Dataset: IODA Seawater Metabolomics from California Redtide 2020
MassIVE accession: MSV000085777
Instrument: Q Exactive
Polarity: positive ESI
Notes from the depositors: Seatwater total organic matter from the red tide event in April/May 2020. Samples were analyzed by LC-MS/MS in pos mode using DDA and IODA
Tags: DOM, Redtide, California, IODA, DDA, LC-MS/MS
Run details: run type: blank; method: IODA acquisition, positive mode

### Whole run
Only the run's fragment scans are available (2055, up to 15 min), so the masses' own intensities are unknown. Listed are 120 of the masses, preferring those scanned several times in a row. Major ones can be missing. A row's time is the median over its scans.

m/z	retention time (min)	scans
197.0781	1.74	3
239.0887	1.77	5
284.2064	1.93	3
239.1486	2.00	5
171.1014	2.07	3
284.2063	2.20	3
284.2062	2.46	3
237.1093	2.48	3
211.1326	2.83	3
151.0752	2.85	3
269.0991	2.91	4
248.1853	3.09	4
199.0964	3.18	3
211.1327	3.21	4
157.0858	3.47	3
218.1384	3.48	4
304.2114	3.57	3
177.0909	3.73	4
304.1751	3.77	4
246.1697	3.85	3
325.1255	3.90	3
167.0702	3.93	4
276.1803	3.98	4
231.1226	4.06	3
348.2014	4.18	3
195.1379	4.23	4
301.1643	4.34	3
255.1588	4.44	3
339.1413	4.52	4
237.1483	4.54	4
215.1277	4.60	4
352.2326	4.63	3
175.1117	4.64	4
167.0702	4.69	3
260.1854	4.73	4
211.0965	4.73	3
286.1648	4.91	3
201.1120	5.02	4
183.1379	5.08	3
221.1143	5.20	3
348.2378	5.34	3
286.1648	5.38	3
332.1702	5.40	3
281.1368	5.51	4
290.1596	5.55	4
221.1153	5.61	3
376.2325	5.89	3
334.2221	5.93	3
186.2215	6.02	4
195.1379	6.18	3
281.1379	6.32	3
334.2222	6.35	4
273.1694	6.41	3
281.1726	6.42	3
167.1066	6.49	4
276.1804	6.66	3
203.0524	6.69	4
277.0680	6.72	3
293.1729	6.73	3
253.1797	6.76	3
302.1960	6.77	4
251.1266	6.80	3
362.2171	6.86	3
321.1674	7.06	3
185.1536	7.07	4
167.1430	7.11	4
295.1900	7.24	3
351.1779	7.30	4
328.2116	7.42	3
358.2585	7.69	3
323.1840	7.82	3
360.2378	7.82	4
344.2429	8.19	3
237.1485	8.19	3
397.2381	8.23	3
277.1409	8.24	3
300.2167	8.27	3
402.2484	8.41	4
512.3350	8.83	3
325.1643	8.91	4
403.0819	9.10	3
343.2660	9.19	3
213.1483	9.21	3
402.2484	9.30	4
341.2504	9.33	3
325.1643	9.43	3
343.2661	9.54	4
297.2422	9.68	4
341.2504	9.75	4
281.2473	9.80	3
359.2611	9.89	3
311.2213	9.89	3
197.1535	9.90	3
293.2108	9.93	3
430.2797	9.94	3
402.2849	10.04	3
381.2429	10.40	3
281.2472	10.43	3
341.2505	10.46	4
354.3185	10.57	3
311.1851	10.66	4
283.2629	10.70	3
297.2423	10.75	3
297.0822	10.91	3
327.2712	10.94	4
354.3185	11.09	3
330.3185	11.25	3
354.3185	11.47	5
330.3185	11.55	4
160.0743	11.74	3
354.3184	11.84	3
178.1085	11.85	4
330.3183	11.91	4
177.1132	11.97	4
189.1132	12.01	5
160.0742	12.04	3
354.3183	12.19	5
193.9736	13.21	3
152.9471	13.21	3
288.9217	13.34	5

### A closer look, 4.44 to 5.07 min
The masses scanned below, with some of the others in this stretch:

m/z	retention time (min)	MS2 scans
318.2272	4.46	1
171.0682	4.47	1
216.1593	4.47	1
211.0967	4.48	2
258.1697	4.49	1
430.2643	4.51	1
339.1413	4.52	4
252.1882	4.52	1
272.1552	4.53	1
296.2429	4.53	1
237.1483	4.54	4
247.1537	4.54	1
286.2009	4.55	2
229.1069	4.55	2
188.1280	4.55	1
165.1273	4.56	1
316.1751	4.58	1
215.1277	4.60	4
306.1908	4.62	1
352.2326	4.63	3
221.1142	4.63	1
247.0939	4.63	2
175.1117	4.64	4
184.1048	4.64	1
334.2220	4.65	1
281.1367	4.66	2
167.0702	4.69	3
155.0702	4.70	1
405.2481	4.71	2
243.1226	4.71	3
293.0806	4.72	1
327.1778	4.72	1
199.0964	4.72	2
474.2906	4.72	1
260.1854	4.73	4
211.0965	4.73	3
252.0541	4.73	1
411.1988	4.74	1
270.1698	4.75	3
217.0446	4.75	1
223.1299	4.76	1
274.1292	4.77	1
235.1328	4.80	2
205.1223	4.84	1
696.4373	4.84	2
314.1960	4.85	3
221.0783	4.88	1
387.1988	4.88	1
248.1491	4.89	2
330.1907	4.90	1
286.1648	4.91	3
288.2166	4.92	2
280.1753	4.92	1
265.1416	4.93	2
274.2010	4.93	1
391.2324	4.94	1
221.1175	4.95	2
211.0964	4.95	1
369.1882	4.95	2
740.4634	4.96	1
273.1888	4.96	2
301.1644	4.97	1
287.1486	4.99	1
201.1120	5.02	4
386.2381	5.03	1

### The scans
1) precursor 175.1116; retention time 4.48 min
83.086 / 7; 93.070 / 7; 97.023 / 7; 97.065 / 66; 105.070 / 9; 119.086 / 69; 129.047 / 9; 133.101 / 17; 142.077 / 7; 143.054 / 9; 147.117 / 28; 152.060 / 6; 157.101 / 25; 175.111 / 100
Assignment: Ion formula C12H15O+; adduct and structure open.
Peaks: 83.086 C6H11+; 93.070 C7H9+; 97.065 C6H9O+; 105.070 C8H9+; 119.086 C9H11+; 142.077 C11H10+•; 147.117 C11H15+; 157.101 C12H13+; 175.111 C12H15O+ precursor

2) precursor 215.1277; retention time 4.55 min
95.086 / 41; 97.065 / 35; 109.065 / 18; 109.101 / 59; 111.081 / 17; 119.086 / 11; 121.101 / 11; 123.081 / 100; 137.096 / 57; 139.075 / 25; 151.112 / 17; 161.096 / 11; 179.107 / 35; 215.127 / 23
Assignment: Ion formula C11H19O4+; adduct and structure open.
Peaks: 95.086 C7H11+; 97.065 C6H9O+; 109.065 C7H9O+; 109.101 C8H13+; 111.081 C7H11O+; 119.086 C9H11+; 139.075 C8H11O2+; 151.112 C10H15O+; 161.096 C11H13O+; 179.107 C11H15O2+; 215.127 C11H19O4+ precursor

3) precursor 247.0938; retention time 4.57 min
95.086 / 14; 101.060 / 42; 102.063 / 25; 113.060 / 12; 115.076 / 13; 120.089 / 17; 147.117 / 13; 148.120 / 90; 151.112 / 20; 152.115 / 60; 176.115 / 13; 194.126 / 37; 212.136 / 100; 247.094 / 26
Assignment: Best ion formula, uncertain: C12H16NaO4+. Some main peaks are unassigned, so the spectrum may be mixed.

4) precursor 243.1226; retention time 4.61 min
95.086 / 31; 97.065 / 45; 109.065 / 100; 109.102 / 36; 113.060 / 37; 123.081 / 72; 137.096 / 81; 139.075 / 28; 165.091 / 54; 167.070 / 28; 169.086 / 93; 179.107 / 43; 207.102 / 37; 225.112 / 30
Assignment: Ion formula C12H19O5+; adduct and structure open.
Peaks: 95.086 C7H11+; 97.065 C6H9O+; 109.065 C7H9O+; 109.102 C8H13+; 113.060 C6H9O2+; 139.075 C8H11O2+; 165.091 C10H13O2+; 167.070 C9H11O3+; 169.086 C9H13O3+; 179.107 C11H15O2+; 207.102 C12H15O3+; 225.112 C12H17O4+

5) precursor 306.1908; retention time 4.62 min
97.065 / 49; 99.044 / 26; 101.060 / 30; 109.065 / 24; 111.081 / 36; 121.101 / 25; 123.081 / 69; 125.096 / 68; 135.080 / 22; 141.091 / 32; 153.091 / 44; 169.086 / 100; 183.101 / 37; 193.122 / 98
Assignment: Likely formula C14H24O6 ([M+NH4]+, ion C14H28NO6+).
Peaks: 97.065 C6H9O+; 99.044 C5H7O2+; 101.060 C5H9O2+; 109.065 C7H9O+; 111.081 C7H11O+; 125.096 C8H13O+; 141.091 C8H13O2+; 153.091 C9H13O2+; 193.122 C12H17O2+

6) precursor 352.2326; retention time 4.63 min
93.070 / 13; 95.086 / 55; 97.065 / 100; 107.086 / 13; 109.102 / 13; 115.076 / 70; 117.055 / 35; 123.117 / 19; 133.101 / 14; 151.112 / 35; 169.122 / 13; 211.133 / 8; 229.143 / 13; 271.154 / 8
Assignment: Likely formula C16H30O7 ([M+NH4]+, ion C16H34NO7+).
Peaks: 93.070 C7H9+; 95.086 C7H11+; 97.065 C6H9O+; 107.086 C8H11+; 109.102 C8H13+; 115.076 C6H11O2+; 117.055 C5H9O3+; 123.117 C9H15+; 151.112 C10H15O+; 169.122 C10H17O2+; 271.154 C14H23O5+

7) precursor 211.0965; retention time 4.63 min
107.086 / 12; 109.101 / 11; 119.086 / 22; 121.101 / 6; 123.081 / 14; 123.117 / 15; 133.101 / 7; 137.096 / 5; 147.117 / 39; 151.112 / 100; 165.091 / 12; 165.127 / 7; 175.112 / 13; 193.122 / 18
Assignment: Ion formula C11H15O4+; adduct and structure open.
Peaks: 107.086 C8H11+; 109.101 C8H13+; 119.086 C9H11+; 123.117 C9H15+; 165.091 C10H13O2+

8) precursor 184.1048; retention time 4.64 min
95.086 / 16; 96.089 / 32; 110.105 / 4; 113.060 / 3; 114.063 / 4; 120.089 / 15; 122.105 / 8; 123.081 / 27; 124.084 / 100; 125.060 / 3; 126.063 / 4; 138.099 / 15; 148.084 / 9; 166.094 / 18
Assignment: Mass differences fit H2O to 166.094, CH2O2 to 138.099, C2H4O2 to 124.084, CH2O2 + H2O to 120.089.

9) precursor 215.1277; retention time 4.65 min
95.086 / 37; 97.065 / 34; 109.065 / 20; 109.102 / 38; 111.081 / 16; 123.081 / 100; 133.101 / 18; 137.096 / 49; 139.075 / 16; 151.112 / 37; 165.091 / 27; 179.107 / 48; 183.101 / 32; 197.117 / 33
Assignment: Ion formula C11H19O4+; adduct and structure open.
Peaks: 95.086 C7H11+; 97.065 C6H9O+; 109.065 C7H9O+; 109.102 C8H13+; 111.081 C7H11O+; 139.075 C8H11O2+; 151.112 C10H15O+; 165.091 C10H13O2+; 179.107 C11H15O2+; 183.101 C10H15O3+; 197.117 C11H17O3+

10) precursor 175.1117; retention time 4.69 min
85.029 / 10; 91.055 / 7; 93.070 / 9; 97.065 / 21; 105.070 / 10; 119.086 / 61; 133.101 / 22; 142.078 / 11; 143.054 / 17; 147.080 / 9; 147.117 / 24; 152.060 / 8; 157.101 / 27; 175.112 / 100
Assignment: Ion formula C12H15O+; adduct and structure open.
Peaks: 91.055 C7H7+; 93.070 C7H9+; 97.065 C6H9O+; 105.070 C8H9+; 119.086 C9H11+; 142.078 C11H10+•; 147.080 C10H11O+; 147.117 C11H15+; 157.101 C12H13+; 175.112 C12H15O+ precursor

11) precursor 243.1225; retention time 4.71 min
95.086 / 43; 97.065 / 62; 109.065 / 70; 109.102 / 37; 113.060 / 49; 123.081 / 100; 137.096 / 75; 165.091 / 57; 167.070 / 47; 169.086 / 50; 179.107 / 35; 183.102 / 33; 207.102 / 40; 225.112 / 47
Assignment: Ion formula C12H19O5+; adduct and structure open.
Peaks: 95.086 C7H11+; 97.065 C6H9O+; 109.065 C7H9O+; 109.102 C8H13+; 113.060 C6H9O2+; 165.091 C10H13O2+; 167.070 C9H11O3+; 169.086 C9H13O3+; 179.107 C11H15O2+; 183.102 C10H15O3+; 207.102 C12H15O3+

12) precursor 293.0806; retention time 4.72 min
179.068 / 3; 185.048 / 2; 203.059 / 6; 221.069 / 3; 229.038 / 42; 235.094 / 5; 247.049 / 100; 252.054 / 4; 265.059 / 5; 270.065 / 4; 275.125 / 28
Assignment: Likely metal adduct ion.

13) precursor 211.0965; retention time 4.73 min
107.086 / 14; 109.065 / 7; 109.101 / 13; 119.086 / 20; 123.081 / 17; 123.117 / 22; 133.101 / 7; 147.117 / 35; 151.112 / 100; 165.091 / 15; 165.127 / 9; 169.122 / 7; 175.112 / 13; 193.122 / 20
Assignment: Ion formula C11H15O4+; adduct and structure open.
Peaks: 107.086 C8H11+; 109.065 C7H9O+; 109.101 C8H13+; 119.086 C9H11+; 123.117 C9H15+; 165.091 C10H13O2+

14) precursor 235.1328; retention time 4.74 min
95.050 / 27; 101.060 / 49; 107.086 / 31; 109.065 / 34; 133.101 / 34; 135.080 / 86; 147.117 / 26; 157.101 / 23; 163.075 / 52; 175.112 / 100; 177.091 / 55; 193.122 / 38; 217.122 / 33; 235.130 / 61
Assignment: Ion formula C14H19O3+; adduct and structure open.
Peaks: 95.050 C6H7O+; 101.060 C5H9O2+; 107.086 C8H11+; 109.065 C7H9O+; 147.117 C11H15+; 157.101 C12H13+; 163.075 C10H11O2+; 175.112 C12H15O+; 177.091 C11H13O2+; 193.122 C12H17O2+

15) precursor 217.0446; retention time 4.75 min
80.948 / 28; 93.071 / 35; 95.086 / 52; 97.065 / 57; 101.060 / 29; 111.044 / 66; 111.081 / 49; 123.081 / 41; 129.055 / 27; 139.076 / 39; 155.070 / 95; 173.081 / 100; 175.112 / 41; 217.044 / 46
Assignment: No annotation.

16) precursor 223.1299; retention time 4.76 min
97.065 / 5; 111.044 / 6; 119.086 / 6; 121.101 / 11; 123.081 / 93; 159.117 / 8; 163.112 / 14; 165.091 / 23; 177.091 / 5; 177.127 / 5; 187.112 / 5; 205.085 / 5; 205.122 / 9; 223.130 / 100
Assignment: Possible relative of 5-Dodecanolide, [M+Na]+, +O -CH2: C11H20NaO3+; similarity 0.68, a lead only.

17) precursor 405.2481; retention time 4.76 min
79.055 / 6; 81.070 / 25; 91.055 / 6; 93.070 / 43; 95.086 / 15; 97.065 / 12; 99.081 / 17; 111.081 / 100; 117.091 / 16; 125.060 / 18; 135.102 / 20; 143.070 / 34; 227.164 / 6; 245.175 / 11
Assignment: Likely formula C20H36O8 ([M+H]+, ion C20H37O8+).
Peaks: 79.055 C6H7+; 81.070 C6H9+; 91.055 C7H7+; 93.070 C7H9+; 95.086 C7H11+; 97.065 C6H9O+; 99.081 C6H11O+; 111.081 C7H11O+; 117.091 C6H13O2+; 125.060 C7H9O2+; 135.102 C6H15O3+; 143.070 C7H11O3+; 227.164 C13H23O3+; 245.175 C13H25O4+

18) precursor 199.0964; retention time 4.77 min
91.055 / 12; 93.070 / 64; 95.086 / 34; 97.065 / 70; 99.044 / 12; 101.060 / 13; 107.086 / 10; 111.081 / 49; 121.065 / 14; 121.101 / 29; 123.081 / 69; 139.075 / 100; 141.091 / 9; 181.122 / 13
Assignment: Ion formula C10H15O4+; adduct and structure open.
Peaks: 91.055 C7H7+; 93.070 C7H9+; 95.086 C7H11+; 97.065 C6H9O+; 99.044 C5H7O2+; 101.060 C5H9O2+; 107.086 C8H11+; 111.081 C7H11O+; 121.065 C8H9O+; 139.075 C8H11O2+; 141.091 C8H13O2+

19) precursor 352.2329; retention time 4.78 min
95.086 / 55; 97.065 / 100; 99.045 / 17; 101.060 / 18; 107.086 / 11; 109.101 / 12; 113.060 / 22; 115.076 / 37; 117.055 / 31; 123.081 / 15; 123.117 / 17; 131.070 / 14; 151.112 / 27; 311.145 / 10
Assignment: Likely formula C16H30O7 ([M+NH4]+, ion C16H34NO7+).
Peaks: 95.086 C7H11+; 97.065 C6H9O+; 99.045 C5H7O2+; 101.060 C5H9O2+; 107.086 C8H11+; 109.101 C8H13+; 113.060 C6H9O2+; 115.076 C6H11O2+; 117.055 C5H9O3+; 123.117 C9H15+; 131.070 C6H11O3+; 151.112 C10H15O+

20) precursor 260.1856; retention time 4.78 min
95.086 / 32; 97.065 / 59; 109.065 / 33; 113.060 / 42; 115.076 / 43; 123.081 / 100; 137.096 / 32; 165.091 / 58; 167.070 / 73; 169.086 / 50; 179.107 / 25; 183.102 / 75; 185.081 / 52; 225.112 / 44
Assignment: Likely formula C13H22O4 ([M+NH4]+, ion C13H26NO4+).
Peaks: 95.086 C7H11+; 97.065 C6H9O+; 109.065 C7H9O+; 113.060 C6H9O2+; 115.076 C6H11O2+; 165.091 C10H13O2+; 179.107 C11H15O2+; 183.102 C10H15O3+

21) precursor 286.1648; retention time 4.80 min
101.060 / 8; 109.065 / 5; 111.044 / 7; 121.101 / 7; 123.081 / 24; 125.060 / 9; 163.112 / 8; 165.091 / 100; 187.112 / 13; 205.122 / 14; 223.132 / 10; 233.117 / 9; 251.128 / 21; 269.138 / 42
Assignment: Likely formula C14H20O5 ([M+NH4]+, ion C14H24NO5+).
Peaks: 101.060 C5H9O2+; 109.065 C7H9O+; 111.044 C6H7O2+; 125.060 C7H9O2+; 163.112 C11H15O+; 165.091 C10H13O2+; 187.112 C13H15O+; 205.122 C13H17O2+; 233.117 C14H17O3+; 251.128 C14H19O4+; 269.138 C14H21O5+

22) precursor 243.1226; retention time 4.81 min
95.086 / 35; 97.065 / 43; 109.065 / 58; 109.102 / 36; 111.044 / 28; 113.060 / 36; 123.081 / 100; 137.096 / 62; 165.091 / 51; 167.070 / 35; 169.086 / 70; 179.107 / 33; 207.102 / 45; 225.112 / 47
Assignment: Ion formula C12H19O5+; adduct and structure open.
Peaks: 95.086 C7H11+; 97.065 C6H9O+; 109.065 C7H9O+; 109.102 C8H13+; 111.044 C6H7O2+; 113.060 C6H9O2+; 165.091 C10H13O2+; 167.070 C9H11O3+; 169.086 C9H13O3+; 179.107 C11H15O2+; 207.102 C12H15O3+; 225.112 C12H17O4+

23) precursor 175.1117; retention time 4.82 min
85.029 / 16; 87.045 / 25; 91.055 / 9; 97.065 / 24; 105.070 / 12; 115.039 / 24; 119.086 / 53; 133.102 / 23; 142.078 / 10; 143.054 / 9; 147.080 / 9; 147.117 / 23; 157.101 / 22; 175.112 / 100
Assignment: Ion formula C12H15O+; adduct and structure open.
Peaks: 91.055 C7H7+; 97.065 C6H9O+; 105.070 C8H9+; 119.086 C9H11+; 142.078 C11H10+•; 147.080 C10H11O+; 147.117 C11H15+; 157.101 C12H13+; 175.112 C12H15O+ precursor

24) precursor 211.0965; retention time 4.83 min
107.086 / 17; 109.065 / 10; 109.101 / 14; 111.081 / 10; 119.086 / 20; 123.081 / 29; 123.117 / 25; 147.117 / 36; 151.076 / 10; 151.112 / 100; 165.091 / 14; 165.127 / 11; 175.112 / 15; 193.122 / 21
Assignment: Ion formula C11H15O4+; adduct and structure open.
Peaks: 107.086 C8H11+; 109.065 C7H9O+; 109.101 C8H13+; 111.081 C7H11O+; 119.086 C9H11+; 123.117 C9H15+; 151.076 C9H11O2+; 165.091 C10H13O2+

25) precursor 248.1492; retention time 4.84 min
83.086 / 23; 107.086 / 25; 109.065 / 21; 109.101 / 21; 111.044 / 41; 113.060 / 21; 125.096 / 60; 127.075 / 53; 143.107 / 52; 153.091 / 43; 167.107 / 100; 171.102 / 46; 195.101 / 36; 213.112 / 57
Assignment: Ion formula C11H22NO5+; adduct and structure open.
Peaks: 83.086 C6H11+; 107.086 C8H11+; 109.065 C7H9O+; 109.101 C8H13+; 111.044 C6H7O2+; 113.060 C6H9O2+; 125.096 C8H13O+; 127.075 C7H11O2+; 143.107 C8H15O2+; 153.091 C9H13O2+; 167.107 C10H15O2+; 171.102 C9H15O3+; 195.101 C11H15O3+; 213.112 C11H17O4+

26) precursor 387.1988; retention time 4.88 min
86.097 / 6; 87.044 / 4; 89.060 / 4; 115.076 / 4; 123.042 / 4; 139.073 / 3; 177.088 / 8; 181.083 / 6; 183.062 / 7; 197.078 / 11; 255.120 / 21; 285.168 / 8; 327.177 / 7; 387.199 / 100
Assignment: Small ions: 115.076 C6H11O2+, 89.060 C4H9O2+, 87.044 C4H7O2+, 86.097 C5H12N+. Commonly read as 89.060 (polyethylene glycol unit), 86.097 (leucine or isoleucine immonium), though other structures fit.

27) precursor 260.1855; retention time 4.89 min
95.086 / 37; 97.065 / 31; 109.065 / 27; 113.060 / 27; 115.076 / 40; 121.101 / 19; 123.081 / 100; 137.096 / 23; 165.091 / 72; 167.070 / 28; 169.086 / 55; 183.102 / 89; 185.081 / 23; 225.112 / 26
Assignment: Likely formula C13H22O4 ([M+NH4]+, ion C13H26NO4+).
Peaks: 95.086 C7H11+; 97.065 C6H9O+; 109.065 C7H9O+; 113.060 C6H9O2+; 115.076 C6H11O2+; 165.091 C10H13O2+; 183.102 C10H15O3+

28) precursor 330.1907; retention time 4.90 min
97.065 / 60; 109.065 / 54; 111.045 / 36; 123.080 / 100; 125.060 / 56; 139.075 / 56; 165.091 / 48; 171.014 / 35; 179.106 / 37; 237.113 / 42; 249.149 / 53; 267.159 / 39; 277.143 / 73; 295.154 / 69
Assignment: Mass differences fit H2O + NH3 to 295.154. Formula candidates: C16H28NO6+ 0.87. Under C16H28NO6+: assigned ions: 295.154 C16H23O5+, 277.143 C16H21O4+, 267.159 C15H23O4+, 249.149 C15H21O3+, 237.113 C13H17O4+, 179.106 C11H15O2+, 165.091 C10H13O2+, 139.075 C8H11O2+, 125.060 C7H9O2+, 111.045 C6H7O2+, 109.065 C7H9O+, 97.065 C6H9O+.

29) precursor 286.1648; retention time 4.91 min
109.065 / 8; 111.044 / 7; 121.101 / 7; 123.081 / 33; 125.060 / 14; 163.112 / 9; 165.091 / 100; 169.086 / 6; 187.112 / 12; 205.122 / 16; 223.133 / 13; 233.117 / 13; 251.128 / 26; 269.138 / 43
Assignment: Likely formula C14H20O5 ([M+NH4]+, ion C14H24NO5+).
Peaks: 109.065 C7H9O+; 111.044 C6H7O2+; 125.060 C7H9O2+; 163.112 C11H15O+; 165.091 C10H13O2+; 169.086 C9H13O3+; 187.112 C13H15O+; 205.122 C13H17O2+; 223.133 C13H19O3+; 233.117 C14H17O3+; 251.128 C14H19O4+; 269.138 C14H21O5+

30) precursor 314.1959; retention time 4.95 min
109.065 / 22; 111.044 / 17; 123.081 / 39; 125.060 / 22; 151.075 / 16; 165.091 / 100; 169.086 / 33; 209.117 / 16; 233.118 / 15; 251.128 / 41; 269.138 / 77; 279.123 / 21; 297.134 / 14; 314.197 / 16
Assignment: Likely formula C16H24O5 ([M+NH4]+, ion C16H28NO5+).
Peaks: 109.065 C7H9O+; 111.044 C6H7O2+; 125.060 C7H9O2+; 151.075 C9H11O2+; 165.091 C10H13O2+; 169.086 C9H13O3+; 209.117 C12H17O3+; 233.118 C14H17O3+; 251.128 C14H19O4+; 269.138 C14H21O5+; 314.197 C16H28NO5+ precursor

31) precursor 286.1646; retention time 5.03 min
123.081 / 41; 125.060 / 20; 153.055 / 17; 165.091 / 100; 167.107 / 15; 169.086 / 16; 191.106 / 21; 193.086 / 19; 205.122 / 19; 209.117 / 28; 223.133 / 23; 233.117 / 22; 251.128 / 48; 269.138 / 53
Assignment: Likely formula C14H20O5 ([M+NH4]+, ion C14H24NO5+).
Peaks: 125.060 C7H9O2+; 153.055 C8H9O3+; 165.091 C10H13O2+; 167.107 C10H15O2+; 169.086 C9H13O3+; 191.106 C12H15O2+; 193.086 C11H13O3+; 205.122 C13H17O2+; 209.117 C12H17O3+; 223.133 C13H19O3+; 233.117 C14H17O3+; 251.128 C14H19O4+; 269.138 C14H21O5+

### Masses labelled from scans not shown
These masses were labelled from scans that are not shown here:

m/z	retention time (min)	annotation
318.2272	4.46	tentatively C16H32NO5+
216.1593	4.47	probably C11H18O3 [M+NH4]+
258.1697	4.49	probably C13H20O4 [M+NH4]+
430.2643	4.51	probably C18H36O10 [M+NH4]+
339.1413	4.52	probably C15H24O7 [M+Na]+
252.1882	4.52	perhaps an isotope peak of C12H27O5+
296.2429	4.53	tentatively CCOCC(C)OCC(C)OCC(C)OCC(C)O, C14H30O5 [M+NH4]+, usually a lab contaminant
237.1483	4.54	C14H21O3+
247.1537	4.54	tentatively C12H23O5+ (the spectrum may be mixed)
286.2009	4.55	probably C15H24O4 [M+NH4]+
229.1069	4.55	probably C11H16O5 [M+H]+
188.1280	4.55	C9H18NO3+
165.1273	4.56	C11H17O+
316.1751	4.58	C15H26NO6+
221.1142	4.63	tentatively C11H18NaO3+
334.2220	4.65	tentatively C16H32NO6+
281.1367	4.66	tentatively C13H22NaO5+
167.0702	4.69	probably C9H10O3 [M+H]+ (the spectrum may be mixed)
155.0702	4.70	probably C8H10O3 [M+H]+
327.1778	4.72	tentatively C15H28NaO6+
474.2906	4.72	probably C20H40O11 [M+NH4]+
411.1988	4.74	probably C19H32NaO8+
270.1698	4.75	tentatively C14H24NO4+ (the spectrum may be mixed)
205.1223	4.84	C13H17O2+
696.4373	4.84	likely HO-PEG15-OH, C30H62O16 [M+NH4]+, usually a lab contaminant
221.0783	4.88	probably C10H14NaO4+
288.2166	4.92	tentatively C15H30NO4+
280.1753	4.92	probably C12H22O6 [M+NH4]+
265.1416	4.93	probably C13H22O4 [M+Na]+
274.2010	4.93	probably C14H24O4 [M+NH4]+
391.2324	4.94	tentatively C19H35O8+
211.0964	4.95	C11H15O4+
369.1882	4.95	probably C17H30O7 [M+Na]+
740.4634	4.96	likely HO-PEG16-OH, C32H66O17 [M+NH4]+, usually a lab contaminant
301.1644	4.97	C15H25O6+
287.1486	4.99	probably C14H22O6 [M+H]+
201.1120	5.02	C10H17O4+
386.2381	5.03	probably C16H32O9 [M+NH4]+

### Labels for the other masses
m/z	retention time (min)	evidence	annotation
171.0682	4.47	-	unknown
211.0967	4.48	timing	probably [M+H-H2O]+ of the molecule that gives 229.1069 (C11H16O5)
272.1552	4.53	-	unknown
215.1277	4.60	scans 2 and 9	C11H19O4+
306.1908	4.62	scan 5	probably C14H24O6 [M+NH4]+
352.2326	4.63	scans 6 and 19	probably C16H30O7 [M+NH4]+
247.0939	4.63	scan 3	tentatively C12H16NaO4+ (the spectrum may be mixed)
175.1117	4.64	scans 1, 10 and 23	C12H15O+
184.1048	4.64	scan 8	unknown
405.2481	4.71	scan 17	probably C20H36O8 [M+H]+
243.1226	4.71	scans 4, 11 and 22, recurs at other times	C12H19O5+ (perhaps background, or a peak's tail)
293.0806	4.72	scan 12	probably a metal adduct ion
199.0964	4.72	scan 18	C10H15O4+
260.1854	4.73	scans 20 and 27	probably C13H22O4 [M+NH4]+
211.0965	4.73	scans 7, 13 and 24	C11H15O4+
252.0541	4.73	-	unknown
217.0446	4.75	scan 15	unknown
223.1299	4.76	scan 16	unknown
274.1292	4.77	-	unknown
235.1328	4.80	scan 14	C14H19O3+
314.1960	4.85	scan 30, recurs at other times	probably C16H24O5 [M+NH4]+ (perhaps background, or a peak's tail)
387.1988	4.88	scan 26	unknown
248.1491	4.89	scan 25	C11H22NO5+
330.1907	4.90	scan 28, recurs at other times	unknown (perhaps background, or a peak's tail)
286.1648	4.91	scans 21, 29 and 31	probably C14H20O5 [M+NH4]+
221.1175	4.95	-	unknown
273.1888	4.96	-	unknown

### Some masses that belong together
- At 4.55 min, 2 masses probably come from one molecule, C11H16O5: 229.1069 [M+H]+ and 211.0967 [M+H-H2O]+.